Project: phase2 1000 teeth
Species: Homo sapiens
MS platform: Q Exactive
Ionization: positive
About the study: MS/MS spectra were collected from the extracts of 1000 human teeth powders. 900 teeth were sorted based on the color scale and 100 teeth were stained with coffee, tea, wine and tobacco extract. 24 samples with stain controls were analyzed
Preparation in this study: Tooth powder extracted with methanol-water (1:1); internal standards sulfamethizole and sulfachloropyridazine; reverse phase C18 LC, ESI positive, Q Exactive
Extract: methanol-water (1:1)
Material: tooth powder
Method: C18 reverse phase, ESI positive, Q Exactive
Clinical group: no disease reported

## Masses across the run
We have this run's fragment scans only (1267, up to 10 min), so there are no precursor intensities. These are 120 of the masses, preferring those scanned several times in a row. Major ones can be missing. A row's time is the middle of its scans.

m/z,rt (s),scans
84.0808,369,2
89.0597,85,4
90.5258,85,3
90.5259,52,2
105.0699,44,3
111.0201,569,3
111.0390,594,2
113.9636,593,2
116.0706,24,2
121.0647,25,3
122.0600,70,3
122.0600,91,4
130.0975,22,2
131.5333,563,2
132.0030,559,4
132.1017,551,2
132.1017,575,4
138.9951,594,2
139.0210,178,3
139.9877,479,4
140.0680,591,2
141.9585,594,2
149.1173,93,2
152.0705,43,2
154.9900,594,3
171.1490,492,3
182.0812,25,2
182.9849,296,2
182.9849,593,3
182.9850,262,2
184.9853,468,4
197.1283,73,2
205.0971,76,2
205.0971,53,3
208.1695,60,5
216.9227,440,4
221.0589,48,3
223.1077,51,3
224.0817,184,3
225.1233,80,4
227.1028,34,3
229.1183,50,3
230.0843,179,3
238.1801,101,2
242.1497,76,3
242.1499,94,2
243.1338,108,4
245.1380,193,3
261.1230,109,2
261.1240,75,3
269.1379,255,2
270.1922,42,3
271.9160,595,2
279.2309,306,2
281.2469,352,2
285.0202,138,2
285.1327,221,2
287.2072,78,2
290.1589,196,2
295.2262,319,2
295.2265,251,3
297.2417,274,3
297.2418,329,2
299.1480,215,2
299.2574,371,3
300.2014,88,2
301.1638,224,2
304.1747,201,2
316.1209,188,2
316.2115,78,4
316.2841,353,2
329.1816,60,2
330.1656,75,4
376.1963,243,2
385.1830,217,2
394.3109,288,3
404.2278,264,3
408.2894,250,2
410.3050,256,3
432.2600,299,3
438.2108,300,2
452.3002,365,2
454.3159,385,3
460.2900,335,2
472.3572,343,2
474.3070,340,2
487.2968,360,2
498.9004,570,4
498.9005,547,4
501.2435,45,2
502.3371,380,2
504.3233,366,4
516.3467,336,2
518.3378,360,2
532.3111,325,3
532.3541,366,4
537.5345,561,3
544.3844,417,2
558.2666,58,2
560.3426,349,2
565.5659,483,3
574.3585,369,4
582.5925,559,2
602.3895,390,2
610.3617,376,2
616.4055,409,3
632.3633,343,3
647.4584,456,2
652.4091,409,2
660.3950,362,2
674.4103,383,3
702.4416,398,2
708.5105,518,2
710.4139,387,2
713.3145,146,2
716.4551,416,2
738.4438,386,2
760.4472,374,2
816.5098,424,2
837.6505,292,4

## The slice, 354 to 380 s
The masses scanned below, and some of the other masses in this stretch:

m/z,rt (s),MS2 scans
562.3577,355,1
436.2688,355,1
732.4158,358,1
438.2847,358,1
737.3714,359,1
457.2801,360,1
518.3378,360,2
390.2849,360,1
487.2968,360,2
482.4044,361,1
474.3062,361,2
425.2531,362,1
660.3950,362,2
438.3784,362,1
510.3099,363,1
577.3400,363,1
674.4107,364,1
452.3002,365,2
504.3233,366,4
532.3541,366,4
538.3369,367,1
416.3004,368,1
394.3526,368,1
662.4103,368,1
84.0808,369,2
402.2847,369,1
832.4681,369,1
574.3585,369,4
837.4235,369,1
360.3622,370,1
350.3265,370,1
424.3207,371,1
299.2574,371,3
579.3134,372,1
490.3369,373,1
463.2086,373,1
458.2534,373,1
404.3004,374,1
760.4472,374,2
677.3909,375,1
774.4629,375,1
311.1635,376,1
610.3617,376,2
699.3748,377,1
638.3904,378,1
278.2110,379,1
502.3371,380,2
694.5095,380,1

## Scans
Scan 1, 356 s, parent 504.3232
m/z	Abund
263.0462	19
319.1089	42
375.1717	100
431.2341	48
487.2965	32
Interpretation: Tentatively CC(C)(C)c1cc2c(c(C(C)(C)C)c1)OP(=O)(O)Oc1c(cc(C(C)(C)C)cc1C(C)(C)C)C2 (C29H43O4P, [M+NH4]+). Estimated probability 0.63.
Structure candidates for C29H43O4P [M+NH4]+, most likely first: CC(C)(C)c1cc2c(c(C(C)(C)C)c1)OP(=O)(O)Oc1c(cc(C(C)(C)C)cc1C(C)(C)C)C2: 0.63; not listed: 0.37
Peak assignments: 263.0462: C13H12O4P+; 319.1089: C17H20O4P+; 375.1717: C21H28O4P+; 431.2341: C25H36O4P+ loss of C4H11N; 487.2965: C29H44O4P+ loss of NH3

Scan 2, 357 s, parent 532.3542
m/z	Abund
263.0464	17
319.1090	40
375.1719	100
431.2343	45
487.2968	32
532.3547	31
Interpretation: Candidate ion formulas, none certain: C31H51NO4P+ 0.38. Precursor loses C2H7N to 487.2968.

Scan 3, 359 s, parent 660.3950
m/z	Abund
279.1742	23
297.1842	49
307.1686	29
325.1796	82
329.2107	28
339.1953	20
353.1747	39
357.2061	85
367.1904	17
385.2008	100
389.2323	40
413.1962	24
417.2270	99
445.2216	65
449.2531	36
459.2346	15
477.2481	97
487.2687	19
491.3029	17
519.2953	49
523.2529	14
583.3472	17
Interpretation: Ion formula probably C33H58NO12+. A better scan would help confirm this. Some main peaks are unassigned, so the spectrum may be mixed.

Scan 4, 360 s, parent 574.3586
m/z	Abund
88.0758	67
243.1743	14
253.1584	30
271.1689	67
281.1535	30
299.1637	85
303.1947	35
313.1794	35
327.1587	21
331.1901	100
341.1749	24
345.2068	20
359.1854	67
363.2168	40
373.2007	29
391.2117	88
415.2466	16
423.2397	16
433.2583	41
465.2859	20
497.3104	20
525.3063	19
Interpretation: Low-mass fragments fit 88.0758 C4H10NO+.

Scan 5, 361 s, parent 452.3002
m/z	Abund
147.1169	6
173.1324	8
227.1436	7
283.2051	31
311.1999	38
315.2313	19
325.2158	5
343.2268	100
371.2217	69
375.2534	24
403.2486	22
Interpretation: Ion C25H42NO6+, likely [M+NH4]+ of C25H38O6; structure open. Estimated probability 0.99.
Peak assignments: 147.1169: C11H15+; 173.1324: C13H17+; 227.1436: C16H19O+; 315.2313: C21H31O2+; 325.2158: C22H29O2+; 343.2268: C22H31O3+; 371.2217: C23H31O4+; 375.2534: C23H35O4+ loss of C2H7NO2; 403.2486: C24H35O5+

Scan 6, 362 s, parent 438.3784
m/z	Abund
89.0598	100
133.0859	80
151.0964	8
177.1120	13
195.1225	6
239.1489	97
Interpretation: Ion C23H52NO6+, likely [M+NH4]+ of C23H48O6; structure open. Estimated probability 0.89. Class: Organooxygen compounds.
Structure candidates for C23H48O6 [M+NH4]+, most likely first: 2-[2-[2-[2-(2-tridecoxyethoxy)ethoxy]ethoxy]ethoxy]ethanol, CCCCCCCCCCCCCOCCOCCOCCOCCOCCO: 0.20; CCCCCCCCCCCC(C)OCCOCCOCCOCCOCCO (in silico): 0.11; not listed: 0.69
Peak assignments: 151.0964: C6H15O4+; 195.1225: C8H19O5+; 239.1489: C10H23O6+

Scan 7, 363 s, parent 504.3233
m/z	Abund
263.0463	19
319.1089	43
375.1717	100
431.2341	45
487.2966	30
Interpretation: Tentatively CC(C)(C)c1cc2c(c(C(C)(C)C)c1)OP(=O)(O)Oc1c(cc(C(C)(C)C)cc1C(C)(C)C)C2 (C29H43O4P, [M+NH4]+). Estimated probability 0.63.
Structure candidates for C29H43O4P [M+NH4]+, most likely first: CC(C)(C)c1cc2c(c(C(C)(C)C)c1)OP(=O)(O)Oc1c(cc(C(C)(C)C)cc1C(C)(C)C)C2: 0.63; not listed: 0.37
Peak assignments: 263.0463: C13H12O4P+; 319.1089: C17H20O4P+; 375.1717: C21H28O4P+; 431.2341: C25H36O4P+ loss of C4H11N; 487.2966: C29H44O4P+ loss of NH3

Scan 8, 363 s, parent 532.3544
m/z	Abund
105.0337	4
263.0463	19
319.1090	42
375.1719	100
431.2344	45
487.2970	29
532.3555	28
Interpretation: Candidate ion formulas, none certain: C31H51NO4P+ 0.40. Precursor loses C2H7N to 487.2970.

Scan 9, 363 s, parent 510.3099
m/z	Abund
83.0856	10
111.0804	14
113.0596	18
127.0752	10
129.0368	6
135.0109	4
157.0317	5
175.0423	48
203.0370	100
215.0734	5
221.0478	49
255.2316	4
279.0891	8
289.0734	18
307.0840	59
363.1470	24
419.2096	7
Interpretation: Low-mass fragments fit 127.0752 C7H11O2+, 113.0596 C6H9O2+, 111.0804 C7H11O+, 83.0856 C6H11+.

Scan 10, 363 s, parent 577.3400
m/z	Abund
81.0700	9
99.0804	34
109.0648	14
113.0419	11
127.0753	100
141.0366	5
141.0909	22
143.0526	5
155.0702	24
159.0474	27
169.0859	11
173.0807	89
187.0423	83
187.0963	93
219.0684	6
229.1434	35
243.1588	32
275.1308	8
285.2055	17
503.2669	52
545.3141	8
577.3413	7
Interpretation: Candidate ion formulas, none certain: C29H53O9S+ 0.67. Assuming C29H53O9S+: fragments: 545.3141 C28H49O8S+, 503.2669 C25H43O8S+, 285.2055 C16H29O4+, 275.1308 C13H23O4S+, 243.1588 C13H23O4+, 229.1434 C12H21O4+, 219.0684 C9H15O4S+, 187.0963 C9H15O4+, 187.0423 C8H11O3S+, 173.0807 C8H13O4+, 169.0859 C9H13O3+, 159.0474 C7H11O2S+, 155.0702 C8H11O3+, 143.0526 C7H11OS+, 141.0909 C8H13O2+, 141.0366 C7H9OS+, 127.0753 C7H11O2+, 113.0419 C6H9S+, 109.0648 C7H9O+, 99.0804 C6H11O+, 81.0700 C6H9+.

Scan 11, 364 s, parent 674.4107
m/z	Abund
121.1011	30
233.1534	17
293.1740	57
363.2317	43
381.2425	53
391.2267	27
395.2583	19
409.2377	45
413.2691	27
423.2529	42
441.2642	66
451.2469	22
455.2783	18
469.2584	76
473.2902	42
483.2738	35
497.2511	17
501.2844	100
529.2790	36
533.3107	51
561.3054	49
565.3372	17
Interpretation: Low-mass fragments fit 121.1011 C9H13+.

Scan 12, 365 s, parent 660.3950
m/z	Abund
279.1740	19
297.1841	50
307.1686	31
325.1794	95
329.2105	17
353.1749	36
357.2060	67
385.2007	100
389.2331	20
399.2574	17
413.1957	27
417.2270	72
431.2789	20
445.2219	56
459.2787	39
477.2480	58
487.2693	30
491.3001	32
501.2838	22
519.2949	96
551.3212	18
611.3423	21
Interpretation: Ion formula probably C33H58NO12+. A better scan would help confirm this. Some main peaks are unassigned, so the spectrum may be mixed.

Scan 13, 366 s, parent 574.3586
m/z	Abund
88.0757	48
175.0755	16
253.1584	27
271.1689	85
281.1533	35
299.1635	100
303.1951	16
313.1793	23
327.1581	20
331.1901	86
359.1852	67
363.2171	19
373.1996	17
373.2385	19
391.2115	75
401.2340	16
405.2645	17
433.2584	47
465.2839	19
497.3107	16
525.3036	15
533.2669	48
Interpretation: Low-mass fragments fit 88.0757 C4H10NO+.

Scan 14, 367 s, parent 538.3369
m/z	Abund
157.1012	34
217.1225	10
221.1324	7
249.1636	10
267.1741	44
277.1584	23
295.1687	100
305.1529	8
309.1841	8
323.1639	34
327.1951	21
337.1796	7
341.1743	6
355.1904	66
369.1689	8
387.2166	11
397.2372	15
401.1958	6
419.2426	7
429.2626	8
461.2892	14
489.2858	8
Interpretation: Ion C29H48NO8+, likely [M+NH4]+ of C29H44O8; structure open. Estimated probability 0.83. Class: Prenol lipids.
Structure candidates for C29H44O8 [M+NH4]+, most likely first: Caseargrewins k, C=CC(C)=CCC1(C)C(C)C(O)C(O)C23C(=CC(OC(=O)CCCCC)CC12)C(OC)OC3OC(C)=O: 0.21; not listed: 0.79
Peak assignments: 157.1012: C12H13+; 217.1225: C14H17O2+; 221.1324: C17H17+; 249.1636: C19H21+; 267.1741: C19H23O+; 277.1584: C20H21O+; 295.1687: C20H23O2+; 419.2426: C24H35O6+; 429.2626: C26H37O5+; 461.2892: C27H41O6+ loss of C2H7NO2; 489.2858: C28H41O7+

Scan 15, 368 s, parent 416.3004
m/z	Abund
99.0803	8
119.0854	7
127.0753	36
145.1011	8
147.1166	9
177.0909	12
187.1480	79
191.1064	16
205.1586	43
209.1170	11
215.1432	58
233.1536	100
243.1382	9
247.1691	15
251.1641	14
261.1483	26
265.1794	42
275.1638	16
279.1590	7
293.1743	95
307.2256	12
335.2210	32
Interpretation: Ion formula probably C22H42NO6+. Some main peaks are unassigned, so the spectrum may be mixed.

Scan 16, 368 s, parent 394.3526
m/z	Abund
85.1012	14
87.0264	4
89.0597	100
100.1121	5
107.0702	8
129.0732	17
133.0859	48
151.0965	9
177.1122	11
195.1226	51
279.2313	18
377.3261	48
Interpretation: Ion C21H48NO5+, likely [M+NH4]+ of C21H44O5; structure open. Estimated probability 0.96.
Structure candidates for C21H44O5 [M+NH4]+, most likely first: 2-[2-[2-(2-tridecoxyethoxy)ethoxy]ethoxy]ethanol, CCCCCCCCCCCCCOCCOCCOCCOCCO: 0.39; 2-[2-[2-[2-(11-methyldodecoxy)ethoxy]ethoxy]ethoxy]ethanol, CC(C)CCCCCCCCCCOCCOCCOCCOCCO: 0.11; CCCCCCCCCC(C)CCOCCOCCOCCOCCO (in silico): 0.03; not listed: 0.47
Peak assignments: 85.1012: C6H13+; 107.0702: C4H11O3+; 151.0965: C6H15O4+; 195.1226: C8H19O5+; 377.3261: C21H45O5+ loss of NH3

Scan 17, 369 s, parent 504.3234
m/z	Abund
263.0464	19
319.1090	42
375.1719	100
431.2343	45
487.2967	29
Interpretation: Tentatively CC(C)(C)c1cc2c(c(C(C)(C)C)c1)OP(=O)(O)Oc1c(cc(C(C)(C)C)cc1C(C)(C)C)C2 (C29H43O4P, [M+NH4]+). Estimated probability 0.63.
Structure candidates for C29H43O4P [M+NH4]+, most likely first: CC(C)(C)c1cc2c(c(C(C)(C)C)c1)OP(=O)(O)Oc1c(cc(C(C)(C)C)cc1C(C)(C)C)C2: 0.63; not listed: 0.37
Peak assignments: 263.0464: C13H12O4P+; 319.1090: C17H20O4P+; 375.1719: C21H28O4P+; 431.2343: C25H36O4P+ loss of C4H11N; 487.2967: C29H44O4P+ loss of NH3

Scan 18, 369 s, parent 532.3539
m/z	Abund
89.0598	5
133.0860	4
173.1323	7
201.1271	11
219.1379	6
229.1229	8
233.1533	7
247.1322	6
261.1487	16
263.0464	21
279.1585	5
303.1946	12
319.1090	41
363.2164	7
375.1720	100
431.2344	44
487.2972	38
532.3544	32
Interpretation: Candidate ion formulas, none certain: C31H51NO4P+ 0.71. If right, neutral C31H50NO4P, [M+H]+. Assuming C31H51NO4P+: assigned product ions: 487.2972 C29H44O4P+, 431.2344 C25H36O4P+, 375.1720 C21H28O4P+, 319.1090 C17H20O4P+, 263.0464 C13H12O4P+, 201.1271 C14H17O+, 173.1323 C13H17+. Precursor loses C2H7N to 487.2972.

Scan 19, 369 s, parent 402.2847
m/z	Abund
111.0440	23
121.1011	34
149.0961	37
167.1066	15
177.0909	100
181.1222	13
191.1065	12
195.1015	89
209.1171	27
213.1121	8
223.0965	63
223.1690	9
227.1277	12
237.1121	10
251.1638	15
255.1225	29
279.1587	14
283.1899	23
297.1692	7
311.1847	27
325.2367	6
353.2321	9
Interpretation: Ion formula probably C21H40NO6+. Estimated probability 0.80.
Peak assignments: 111.0440: C6H7O2+; 121.1011: C9H13+; 149.0961: C10H13O+; 167.1066: C10H15O2+; 177.0909: C11H13O2+; 181.1222: C11H17O2+; 191.1065: C12H15O2+; 195.1015: C11H15O3+; 209.1171: C12H17O3+; 213.1121: C11H17O4+; 223.1690: C14H23O2+; 227.1277: C12H19O4+; 283.1899: C16H27O4+; 325.2367: C19H33O4+ loss of C2H7NO2; 353.2321: C20H33O5+

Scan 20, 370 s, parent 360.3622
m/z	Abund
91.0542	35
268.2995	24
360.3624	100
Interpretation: [M]+ of C25H46N: Cetalkonium, CCCCCCCCCCCCCCCC[N+](C)(C)Cc1ccccc1, or an isomer much like it. Estimated probability 0.97. Class: Benzene and substituted derivatives.
Peak assignments: 91.0542: C7H7+; 268.2995: C18H38N+ loss of C7H8; 360.3624: precursor

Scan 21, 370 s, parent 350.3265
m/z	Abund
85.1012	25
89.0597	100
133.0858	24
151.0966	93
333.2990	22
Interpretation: Ion C19H44NO4+, likely [M+NH4]+ of C19H40O4; structure open. Estimated probability 0.92.
Structure candidates for C19H40O4 [M+NH4]+, most likely first: 2-[2-(2-tridecoxyethoxy)ethoxy]ethanol, CCCCCCCCCCCCCOCCOCCOCCO: 0.50; 2-[2-(2-tridecan-2-yloxyethoxy)ethoxy]ethanol, CCCCCCCCCCCC(C)OCCOCCOCCO: 0.09; not listed: 0.41
Peak assignments: 85.1012: C6H13+; 151.0966: C6H15O4+; 333.2990: C19H41O4+ loss of NH3

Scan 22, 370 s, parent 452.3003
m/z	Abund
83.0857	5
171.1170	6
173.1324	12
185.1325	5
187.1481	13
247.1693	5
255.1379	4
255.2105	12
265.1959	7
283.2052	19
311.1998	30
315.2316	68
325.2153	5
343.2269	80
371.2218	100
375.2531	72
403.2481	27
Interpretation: Ion C25H42NO6+, likely [M+NH4]+ of C25H38O6; structure open. Estimated probability 0.99.
Peak assignments: 83.0857: C6H11+; 171.1170: C13H15+; 173.1324: C13H17+; 185.1325: C14H17+; 187.1481: C14H19+; 247.1693: C16H23O2+; 255.2105: C19H27+; 315.2316: C21H31O2+; 325.2153: C22H29O2+; 343.2269: C22H31O3+; 371.2218: C23H31O4+; 375.2531: C23H35O4+ loss of C2H7NO2; 403.2481: C24H35O5+

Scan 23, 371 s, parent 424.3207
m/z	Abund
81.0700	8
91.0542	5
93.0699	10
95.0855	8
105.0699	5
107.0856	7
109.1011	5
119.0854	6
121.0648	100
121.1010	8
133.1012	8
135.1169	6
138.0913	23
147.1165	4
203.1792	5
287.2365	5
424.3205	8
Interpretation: Composition C28H42NO2+; not identified further. Estimated probability 1.00. Class: Phenols.
Peak assignments: 81.0700: C6H9+; 91.0542: C7H7+; 93.0699: C7H9+; 95.0855: C7H11+; 105.0699: C8H9+; 107.0856: C8H11+; 109.1011: C8H13+; 119.0854: C9H11+; 121.0648: C8H9O+; 121.1010: C9H13+; 133.1012: C10H13+; 135.1169: C10H15+; 138.0913: C8H12NO+; 147.1165: C11H15+; 203.1792: C15H23+; 287.2365: C20H31O+; 424.3205: precursor

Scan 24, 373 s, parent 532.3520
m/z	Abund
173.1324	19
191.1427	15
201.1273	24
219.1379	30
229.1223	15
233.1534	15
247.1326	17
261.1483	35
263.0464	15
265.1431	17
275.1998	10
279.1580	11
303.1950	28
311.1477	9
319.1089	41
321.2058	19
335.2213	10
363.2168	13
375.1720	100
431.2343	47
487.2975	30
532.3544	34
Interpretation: Ion formula probably C24H54NO9S+. A better scan would help confirm this.

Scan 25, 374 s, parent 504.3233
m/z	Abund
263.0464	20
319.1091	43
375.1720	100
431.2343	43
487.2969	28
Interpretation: Tentatively CC(C)(C)c1cc2c(c(C(C)(C)C)c1)OP(=O)(O)Oc1c(cc(C(C)(C)C)cc1C(C)(C)C)C2 (C29H43O4P, [M+NH4]+). Estimated probability 0.63.
Structure candidates for C29H43O4P [M+NH4]+, most likely first: CC(C)(C)c1cc2c(c(C(C)(C)C)c1)OP(=O)(O)Oc1c(cc(C(C)(C)C)cc1C(C)(C)C)C2: 0.63; not listed: 0.37
Peak assignments: 263.0464: C13H12O4P+; 319.1091: C17H20O4P+; 375.1720: C21H28O4P+; 431.2343: C25H36O4P+ loss of C4H11N; 487.2969: C29H44O4P+ loss of NH3

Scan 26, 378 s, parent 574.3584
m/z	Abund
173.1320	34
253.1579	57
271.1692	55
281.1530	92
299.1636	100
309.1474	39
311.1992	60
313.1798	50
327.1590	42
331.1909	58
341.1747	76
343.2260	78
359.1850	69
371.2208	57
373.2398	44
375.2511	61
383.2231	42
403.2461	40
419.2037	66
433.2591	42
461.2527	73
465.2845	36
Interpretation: Low-mass fragments fit 173.1320 C13H17+.

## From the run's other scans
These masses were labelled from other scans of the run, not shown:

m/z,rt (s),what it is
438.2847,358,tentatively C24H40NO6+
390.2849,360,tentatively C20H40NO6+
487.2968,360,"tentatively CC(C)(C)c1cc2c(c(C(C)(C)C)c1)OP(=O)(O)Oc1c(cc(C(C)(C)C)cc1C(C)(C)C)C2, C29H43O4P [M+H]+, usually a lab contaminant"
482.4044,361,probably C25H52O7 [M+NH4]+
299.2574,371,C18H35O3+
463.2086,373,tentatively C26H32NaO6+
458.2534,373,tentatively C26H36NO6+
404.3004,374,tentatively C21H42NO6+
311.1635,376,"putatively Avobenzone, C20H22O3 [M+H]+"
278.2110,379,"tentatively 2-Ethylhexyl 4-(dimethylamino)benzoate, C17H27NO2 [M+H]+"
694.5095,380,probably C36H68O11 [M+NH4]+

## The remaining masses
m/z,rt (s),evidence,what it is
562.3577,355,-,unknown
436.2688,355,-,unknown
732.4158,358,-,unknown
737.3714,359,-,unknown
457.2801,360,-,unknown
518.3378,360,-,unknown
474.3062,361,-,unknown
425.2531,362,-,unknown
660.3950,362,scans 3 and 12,tentatively C33H58NO12+ (the spectrum may be mixed)
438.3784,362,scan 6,probably C23H48O6 [M+NH4]+
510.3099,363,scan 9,unknown
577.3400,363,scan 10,unknown
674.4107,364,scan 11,unknown
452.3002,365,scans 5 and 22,probably C25H38O6 [M+NH4]+
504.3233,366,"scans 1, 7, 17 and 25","tentatively CC(C)(C)c1cc2c(c(C(C)(C)C)c1)OP(=O)(O)Oc1c(cc(C(C)(C)C)cc1C(C)(C)C)C2, C29H43O4P [M+NH4]+, usually a lab contaminant"
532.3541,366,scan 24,tentatively C24H54NO9S+
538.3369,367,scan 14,probably C29H44O8 [M+NH4]+
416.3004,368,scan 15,tentatively C22H42NO6+ (the spectrum may be mixed)
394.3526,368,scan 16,probably C21H44O5 [M+NH4]+
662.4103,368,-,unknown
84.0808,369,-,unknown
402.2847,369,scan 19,tentatively C21H40NO6+
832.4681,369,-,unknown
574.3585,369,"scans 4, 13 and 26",unknown
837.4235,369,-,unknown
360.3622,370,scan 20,"Cetalkonium or an isomer, C25H46N [M]+, usually a lab contaminant"
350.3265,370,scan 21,probably C19H40O4 [M+NH4]+
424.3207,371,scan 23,C28H42NO2+
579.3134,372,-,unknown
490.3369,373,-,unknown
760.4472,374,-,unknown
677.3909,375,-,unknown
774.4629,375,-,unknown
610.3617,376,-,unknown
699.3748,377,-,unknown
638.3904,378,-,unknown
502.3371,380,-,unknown